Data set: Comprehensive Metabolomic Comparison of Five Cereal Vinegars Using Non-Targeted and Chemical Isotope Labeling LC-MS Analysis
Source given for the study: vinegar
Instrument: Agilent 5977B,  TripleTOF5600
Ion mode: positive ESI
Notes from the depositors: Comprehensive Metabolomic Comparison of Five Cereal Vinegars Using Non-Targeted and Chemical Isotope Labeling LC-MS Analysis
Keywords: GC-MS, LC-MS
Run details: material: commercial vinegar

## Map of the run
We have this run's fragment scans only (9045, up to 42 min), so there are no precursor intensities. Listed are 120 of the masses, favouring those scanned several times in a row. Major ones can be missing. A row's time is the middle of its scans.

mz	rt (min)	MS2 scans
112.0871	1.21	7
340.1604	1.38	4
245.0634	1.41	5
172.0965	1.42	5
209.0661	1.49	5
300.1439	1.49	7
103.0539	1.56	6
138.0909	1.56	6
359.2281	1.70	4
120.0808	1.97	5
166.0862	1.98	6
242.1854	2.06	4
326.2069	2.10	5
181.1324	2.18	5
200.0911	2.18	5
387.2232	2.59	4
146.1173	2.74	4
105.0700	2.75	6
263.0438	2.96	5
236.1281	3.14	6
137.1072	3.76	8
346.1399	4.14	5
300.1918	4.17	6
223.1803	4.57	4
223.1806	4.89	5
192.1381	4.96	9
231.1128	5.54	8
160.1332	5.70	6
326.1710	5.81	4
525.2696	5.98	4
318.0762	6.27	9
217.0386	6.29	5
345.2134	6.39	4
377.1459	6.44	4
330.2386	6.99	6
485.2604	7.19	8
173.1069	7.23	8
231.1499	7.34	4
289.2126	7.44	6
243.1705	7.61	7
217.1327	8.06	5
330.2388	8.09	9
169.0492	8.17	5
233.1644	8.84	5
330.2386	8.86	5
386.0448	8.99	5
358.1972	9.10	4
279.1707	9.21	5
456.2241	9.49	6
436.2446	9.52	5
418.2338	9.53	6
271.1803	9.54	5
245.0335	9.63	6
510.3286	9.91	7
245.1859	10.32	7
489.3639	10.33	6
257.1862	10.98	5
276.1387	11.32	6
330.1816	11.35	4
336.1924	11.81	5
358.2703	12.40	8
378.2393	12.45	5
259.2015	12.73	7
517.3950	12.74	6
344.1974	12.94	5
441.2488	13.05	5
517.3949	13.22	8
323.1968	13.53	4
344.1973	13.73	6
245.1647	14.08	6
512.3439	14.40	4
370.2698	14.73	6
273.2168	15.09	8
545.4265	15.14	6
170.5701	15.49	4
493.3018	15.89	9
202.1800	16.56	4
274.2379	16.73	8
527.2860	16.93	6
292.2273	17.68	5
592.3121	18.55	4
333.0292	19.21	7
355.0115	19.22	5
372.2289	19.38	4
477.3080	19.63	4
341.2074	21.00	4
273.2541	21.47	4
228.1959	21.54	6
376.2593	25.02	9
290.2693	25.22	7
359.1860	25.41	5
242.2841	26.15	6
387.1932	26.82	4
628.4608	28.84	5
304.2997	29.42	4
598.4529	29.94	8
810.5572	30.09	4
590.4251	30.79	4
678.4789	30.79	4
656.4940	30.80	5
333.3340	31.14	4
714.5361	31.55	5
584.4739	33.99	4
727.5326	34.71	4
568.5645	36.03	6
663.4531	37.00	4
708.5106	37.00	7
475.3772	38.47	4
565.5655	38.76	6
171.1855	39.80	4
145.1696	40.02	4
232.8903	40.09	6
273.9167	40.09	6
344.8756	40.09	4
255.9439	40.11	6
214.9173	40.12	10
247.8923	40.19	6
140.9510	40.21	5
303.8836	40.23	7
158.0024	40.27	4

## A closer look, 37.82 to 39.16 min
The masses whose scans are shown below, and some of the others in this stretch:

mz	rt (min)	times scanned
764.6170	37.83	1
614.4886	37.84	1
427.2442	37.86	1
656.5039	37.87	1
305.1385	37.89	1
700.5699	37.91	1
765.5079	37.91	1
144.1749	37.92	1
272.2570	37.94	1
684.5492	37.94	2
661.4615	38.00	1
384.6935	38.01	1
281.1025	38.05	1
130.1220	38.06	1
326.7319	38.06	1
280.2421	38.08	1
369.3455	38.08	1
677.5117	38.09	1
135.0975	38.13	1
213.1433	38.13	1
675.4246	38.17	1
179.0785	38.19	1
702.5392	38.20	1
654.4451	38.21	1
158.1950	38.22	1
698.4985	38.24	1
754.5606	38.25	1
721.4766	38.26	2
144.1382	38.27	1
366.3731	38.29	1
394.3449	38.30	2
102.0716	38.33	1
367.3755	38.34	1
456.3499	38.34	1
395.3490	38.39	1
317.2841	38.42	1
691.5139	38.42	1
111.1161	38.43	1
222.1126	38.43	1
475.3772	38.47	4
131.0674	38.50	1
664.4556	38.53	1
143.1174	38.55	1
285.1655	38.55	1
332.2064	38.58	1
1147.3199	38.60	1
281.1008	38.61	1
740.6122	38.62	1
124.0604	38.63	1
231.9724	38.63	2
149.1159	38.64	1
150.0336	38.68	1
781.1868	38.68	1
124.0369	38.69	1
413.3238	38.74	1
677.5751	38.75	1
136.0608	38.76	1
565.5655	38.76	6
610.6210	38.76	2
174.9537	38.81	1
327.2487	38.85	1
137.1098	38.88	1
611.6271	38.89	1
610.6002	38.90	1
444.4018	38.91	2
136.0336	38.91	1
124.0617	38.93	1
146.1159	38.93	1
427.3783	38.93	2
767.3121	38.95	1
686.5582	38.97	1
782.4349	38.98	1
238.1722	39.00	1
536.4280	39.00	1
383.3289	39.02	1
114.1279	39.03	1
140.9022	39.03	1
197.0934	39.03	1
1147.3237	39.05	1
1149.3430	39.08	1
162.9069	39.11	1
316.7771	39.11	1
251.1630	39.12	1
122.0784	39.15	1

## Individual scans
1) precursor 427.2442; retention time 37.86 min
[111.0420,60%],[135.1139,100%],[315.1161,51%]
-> Best ion formula, uncertain: C24H36NaO5+. Estimated probability 0.54.
Peaks:
m/z 111.0420 C4H8NaO2+

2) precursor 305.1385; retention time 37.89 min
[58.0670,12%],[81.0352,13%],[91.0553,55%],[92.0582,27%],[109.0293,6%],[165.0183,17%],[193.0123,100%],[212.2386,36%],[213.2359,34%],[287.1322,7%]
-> Best ion formula, uncertain: C17H21O5+. Estimated probability 0.69.
Peaks:
m/z 91.0553 C7H7+
m/z 109.0293 C6H5O2+
m/z 165.0183 C8H5O4+
m/z 193.0123 C9H5O5+

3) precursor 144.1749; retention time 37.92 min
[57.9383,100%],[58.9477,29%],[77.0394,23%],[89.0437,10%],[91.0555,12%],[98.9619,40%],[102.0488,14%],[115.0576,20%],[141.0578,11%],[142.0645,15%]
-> No annotation.

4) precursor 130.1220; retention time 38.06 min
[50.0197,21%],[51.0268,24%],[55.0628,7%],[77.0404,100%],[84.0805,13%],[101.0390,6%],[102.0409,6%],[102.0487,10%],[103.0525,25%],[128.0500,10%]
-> Neutral losses: C2H6O to 84.0805. Fragments with one fitting formula: 84.0805 C5H10N+.

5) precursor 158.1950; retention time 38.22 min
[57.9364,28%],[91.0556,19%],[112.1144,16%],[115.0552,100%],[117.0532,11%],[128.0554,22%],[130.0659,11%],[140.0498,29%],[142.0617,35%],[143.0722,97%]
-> Not annotated.

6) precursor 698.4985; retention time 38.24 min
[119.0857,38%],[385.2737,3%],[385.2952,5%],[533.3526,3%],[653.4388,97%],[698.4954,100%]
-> Candidate ion formulas, none certain: C42H68NO7+, score 0.50. If right, neutral C42H67NO7, [M+H]+. Assuming C42H68NO7+: assigned ions: 653.4388 C40H61O7+, 385.2952 C22H41O5+, 119.0857 C9H11+.

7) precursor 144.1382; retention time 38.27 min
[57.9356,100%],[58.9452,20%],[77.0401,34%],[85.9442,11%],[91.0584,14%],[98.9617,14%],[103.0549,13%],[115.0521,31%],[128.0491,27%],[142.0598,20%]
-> Best ion formula, uncertain: C8H18NO+. Some main peaks are unassigned, so the spectrum may be mixed.

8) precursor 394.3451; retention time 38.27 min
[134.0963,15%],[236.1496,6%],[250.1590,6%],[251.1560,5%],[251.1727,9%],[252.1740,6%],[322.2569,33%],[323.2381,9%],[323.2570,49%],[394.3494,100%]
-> Best ion formula, uncertain: C28H44N+. This spectrum alone may not be enough to confirm it.

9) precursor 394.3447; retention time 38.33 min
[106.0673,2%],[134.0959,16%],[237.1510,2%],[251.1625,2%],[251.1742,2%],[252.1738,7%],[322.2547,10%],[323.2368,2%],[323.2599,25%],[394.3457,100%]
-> Likely DODPA, CC(C)(C)CC(C)(C)c1ccc(Nc2ccc(C(C)(C)CC(C)(C)C)cc2)cc1 (C28H43N, [M+H]+). Estimated probability 0.79. Class: Benzene and substituted derivatives.
Candidates for C28H43N [M+H]+, with the chance of each:
DODPA, CC(C)(C)CC(C)(C)c1ccc(Nc2ccc(C(C)(C)CC(C)(C)C)cc2)cc1, p=0.79
CCCCCC(C)(C)c1ccc(Nc2ccc(C(C)(C)CCCCC)cc2)cc1, p=0.05
CCC(C)(C)C(C)(C)c1ccc(Nc2ccc(C(C)(C)C(C)(C)CC)cc2)cc1, p=0.04
CCCC(C)C(C)(C)c1ccc(Nc2ccc(C(C)(C)C(C)CCC)cc2)cc1, p=0.04
none of these, p=0.08
Peaks:
m/z 134.0959 C9H12N+
m/z 252.1738 C18H22N+
m/z 322.2547 C23H32N+ from *C(C)(C)c1ccc(Nc2ccc(C(C)(C)CC(C)(C)C)cc2)cc1
m/z 323.2599 C23H33N+•
m/z 394.3457 C28H44N+ precursor

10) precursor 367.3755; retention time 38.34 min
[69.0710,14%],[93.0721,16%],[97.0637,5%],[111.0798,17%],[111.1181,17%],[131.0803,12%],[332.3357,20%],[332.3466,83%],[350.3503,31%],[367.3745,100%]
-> Neutral losses: NH3 to 350.3503. Fragments with one fitting formula: 111.1181 C8H15+, 69.0710 C5H9+.

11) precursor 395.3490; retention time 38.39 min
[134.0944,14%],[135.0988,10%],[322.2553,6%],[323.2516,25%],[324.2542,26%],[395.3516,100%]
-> Best ion formula, uncertain: C28H44N+. What was isolated is the M+1 isotope of that ion.

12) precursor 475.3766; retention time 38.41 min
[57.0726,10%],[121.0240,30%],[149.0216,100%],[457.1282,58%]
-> Ion C30H51O4+, likely [M+H]+ of C30H50O4; structure open.

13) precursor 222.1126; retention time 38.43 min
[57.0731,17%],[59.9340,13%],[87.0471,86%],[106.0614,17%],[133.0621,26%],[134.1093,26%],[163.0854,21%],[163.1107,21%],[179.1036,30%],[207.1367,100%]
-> Best ion formula, uncertain: C12H16NO3+. This spectrum alone may not be enough to confirm it. Some main peaks are unassigned, so the spectrum may be mixed.

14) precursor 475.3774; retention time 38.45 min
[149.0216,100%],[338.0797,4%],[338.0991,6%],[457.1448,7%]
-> Best ion formula, uncertain: C30H51O4+. Some main peaks are unassigned, so the spectrum may be mixed.

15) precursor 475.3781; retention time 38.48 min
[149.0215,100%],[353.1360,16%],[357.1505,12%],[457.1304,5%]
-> Best ion formula, uncertain: C30H51O4+. Some main peaks are unassigned, so the spectrum may be mixed.

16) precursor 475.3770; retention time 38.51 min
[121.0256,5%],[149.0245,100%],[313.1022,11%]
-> [M+H]+ of C30H50O4; a weak lead is Diundecyl phthalate, CCCCCCCCCCCOC(=O)c1ccccc1C(=O)OCCCCCCCCCCC or something close to it. Estimated probability 0.52.
Peaks:
m/z 149.0245 C8H5O3+

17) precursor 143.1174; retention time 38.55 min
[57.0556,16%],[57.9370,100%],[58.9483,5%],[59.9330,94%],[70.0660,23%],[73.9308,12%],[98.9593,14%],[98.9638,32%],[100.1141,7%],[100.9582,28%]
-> Best ion formula, uncertain: C7H15N2O+. Some main peaks are unassigned, so the spectrum may be mixed.

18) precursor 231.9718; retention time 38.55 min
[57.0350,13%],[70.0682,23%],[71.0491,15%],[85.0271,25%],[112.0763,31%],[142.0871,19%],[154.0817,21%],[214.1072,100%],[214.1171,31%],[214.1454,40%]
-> Unassigned.

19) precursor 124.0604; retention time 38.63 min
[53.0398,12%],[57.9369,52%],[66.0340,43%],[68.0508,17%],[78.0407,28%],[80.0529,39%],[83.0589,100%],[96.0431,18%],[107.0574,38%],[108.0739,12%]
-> Unassigned.

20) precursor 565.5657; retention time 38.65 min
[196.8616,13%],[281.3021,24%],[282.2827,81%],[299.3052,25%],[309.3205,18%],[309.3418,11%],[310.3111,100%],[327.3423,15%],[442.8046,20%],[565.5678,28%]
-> Best ion formula, uncertain: C36H73N2O2+. This spectrum alone may not be enough to confirm it.

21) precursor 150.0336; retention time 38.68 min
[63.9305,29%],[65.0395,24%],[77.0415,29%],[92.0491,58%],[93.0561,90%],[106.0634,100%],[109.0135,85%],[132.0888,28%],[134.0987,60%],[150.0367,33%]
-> No confident match or formula.

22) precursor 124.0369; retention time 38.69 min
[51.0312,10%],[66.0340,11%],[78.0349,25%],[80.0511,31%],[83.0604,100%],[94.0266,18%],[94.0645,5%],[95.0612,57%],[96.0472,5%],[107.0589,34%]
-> Neutral losses: CH2O to 94.0266.

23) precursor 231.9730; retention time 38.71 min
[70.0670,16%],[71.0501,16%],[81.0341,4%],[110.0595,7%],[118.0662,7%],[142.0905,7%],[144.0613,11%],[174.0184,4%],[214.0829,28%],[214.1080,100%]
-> Not annotated.

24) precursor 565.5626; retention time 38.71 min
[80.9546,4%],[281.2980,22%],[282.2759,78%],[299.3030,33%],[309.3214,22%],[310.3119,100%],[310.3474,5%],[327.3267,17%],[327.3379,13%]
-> Ion formula C36H73N2O2+; adduct and structure open. This scan alone may not settle the call.

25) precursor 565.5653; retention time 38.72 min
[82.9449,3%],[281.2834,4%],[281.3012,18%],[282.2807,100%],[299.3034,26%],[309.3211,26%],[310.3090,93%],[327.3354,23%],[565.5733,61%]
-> Candidate ion formulas, none certain: C36H73N2O2+, score 0.47.

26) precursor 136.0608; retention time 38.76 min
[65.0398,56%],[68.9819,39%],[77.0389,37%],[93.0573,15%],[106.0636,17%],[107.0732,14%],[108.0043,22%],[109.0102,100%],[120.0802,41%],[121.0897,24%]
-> Ion formula C5H6N5+; adduct and structure open.

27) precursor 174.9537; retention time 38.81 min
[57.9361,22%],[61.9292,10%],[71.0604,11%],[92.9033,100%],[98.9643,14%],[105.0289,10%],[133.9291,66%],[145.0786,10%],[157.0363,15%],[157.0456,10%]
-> Unassigned.

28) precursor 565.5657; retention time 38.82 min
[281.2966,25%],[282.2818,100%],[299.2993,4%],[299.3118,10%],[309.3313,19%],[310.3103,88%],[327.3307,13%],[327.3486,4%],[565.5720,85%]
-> Ion formula C36H73N2O2+; adduct and structure open. This scan alone may not settle the call.

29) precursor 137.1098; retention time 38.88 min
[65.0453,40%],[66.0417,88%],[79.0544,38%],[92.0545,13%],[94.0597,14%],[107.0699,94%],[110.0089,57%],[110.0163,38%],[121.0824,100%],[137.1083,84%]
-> Unassigned.

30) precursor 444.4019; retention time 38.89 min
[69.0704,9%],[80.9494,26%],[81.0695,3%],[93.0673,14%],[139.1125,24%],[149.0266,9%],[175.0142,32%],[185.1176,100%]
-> Fragments with one fitting formula: 139.1125 C9H15O+, 69.0704 C5H9+.

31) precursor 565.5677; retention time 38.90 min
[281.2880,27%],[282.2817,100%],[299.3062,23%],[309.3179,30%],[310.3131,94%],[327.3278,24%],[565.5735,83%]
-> Candidate ion formulas, none certain: C36H73N2O2+, score 0.22.

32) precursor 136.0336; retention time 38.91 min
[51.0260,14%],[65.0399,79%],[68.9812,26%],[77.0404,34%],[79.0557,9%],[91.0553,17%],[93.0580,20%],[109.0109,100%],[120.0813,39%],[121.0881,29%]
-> Fragments with one fitting formula: 91.0553 C7H7+. Often a marker: 91.0553 (benzyl or tropylium); isomers are possible.

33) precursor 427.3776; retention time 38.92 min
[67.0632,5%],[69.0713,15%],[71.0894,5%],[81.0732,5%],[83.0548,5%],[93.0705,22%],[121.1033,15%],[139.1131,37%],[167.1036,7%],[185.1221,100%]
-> Best ion formula, uncertain: C26H51O4+. This spectrum alone may not be enough to confirm it. Some main peaks are unassigned, so the spectrum may be mixed.

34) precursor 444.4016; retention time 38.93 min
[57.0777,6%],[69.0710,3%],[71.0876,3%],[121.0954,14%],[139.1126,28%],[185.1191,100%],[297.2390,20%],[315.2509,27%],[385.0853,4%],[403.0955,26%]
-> Fragments with one fitting formula: 139.1126 C9H15O+. Candidate ion formulas, none certain: C26H54NO4+, score 0.16.

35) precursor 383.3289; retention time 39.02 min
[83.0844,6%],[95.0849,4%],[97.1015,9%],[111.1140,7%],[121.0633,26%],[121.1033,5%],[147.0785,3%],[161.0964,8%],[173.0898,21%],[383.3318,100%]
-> Best ion formula, uncertain: C27H43O+. This spectrum alone may not be enough to confirm it.

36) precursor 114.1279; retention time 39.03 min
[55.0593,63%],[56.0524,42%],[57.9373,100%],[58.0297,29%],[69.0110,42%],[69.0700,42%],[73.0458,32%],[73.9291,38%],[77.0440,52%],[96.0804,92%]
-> Best ion formula, uncertain: C7H16N+. Some main peaks are unassigned, so the spectrum may be mixed.

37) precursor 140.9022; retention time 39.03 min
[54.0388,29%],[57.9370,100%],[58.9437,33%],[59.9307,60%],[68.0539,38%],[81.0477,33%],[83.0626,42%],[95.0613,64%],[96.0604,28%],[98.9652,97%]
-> Unknown.

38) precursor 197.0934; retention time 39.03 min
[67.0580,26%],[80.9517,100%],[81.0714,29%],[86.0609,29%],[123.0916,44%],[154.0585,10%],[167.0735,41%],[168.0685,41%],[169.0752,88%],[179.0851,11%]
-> Fragments with one fitting formula: 123.0916 C7H11N2+, 86.0609 C4H8NO+.

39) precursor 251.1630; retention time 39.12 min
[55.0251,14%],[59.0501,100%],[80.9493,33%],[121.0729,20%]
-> Ion C15H23O3+, likely [M+H]+ of C15H22O3; structure open. Estimated probability 0.71.
Peaks:
m/z 59.0501 C3H7O+

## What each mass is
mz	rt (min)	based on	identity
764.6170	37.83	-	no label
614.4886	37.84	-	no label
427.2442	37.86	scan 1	tentatively C24H36NaO5+
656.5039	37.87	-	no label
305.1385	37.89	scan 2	tentatively C17H21O5+
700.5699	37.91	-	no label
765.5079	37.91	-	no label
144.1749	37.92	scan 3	no label
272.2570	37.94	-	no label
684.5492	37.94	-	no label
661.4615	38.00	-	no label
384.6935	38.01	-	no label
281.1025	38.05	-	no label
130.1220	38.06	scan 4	no label
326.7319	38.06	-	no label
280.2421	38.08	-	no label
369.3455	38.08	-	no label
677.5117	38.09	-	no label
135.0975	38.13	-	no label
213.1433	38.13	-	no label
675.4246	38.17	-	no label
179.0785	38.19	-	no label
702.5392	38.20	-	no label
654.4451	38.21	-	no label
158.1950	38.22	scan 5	no label
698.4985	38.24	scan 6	no label
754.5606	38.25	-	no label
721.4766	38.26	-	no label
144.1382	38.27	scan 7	tentatively C8H18NO+ (the spectrum may be mixed)
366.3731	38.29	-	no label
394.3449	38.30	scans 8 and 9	likely DODPA, C28H43N [M+H]+, usually a lab contaminant
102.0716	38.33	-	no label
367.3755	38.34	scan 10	no label
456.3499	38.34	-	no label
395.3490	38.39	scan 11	perhaps an isotope peak of C28H44N+
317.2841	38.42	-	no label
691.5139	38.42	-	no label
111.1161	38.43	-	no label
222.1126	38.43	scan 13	tentatively C12H16NO3+ (the spectrum may be mixed)
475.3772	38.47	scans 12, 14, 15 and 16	tentatively Diundecyl phthalate or an isomer, C30H50O4 [M+H]+, usually a lab contaminant
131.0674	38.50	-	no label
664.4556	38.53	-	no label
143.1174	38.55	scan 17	tentatively C7H15N2O+ (the spectrum may be mixed)
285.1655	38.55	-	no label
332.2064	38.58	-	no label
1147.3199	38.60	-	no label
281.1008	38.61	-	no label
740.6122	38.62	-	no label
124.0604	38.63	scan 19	no label
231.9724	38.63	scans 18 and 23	no label
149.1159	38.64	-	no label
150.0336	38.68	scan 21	no label
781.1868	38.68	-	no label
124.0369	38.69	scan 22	no label
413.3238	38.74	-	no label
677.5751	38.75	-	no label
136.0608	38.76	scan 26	probably C5H6N5+
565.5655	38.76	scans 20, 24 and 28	tentatively C36H73N2O2+
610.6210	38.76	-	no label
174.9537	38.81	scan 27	no label
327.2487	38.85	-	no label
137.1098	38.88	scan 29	no label
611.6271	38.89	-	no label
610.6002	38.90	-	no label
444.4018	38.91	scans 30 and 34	no label
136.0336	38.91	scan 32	no label
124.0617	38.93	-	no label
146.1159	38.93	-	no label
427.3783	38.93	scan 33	tentatively C26H51O4+ (the spectrum may be mixed)
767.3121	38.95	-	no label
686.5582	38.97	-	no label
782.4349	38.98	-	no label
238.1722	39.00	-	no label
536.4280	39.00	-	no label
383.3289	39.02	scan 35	tentatively C27H43O+
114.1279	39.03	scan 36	tentatively C7H16N+ (the spectrum may be mixed)
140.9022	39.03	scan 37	no label
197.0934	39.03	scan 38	no label
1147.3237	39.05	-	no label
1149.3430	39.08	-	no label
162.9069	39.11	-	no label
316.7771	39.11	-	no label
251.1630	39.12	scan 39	probably C15H22O3 [M+H]+
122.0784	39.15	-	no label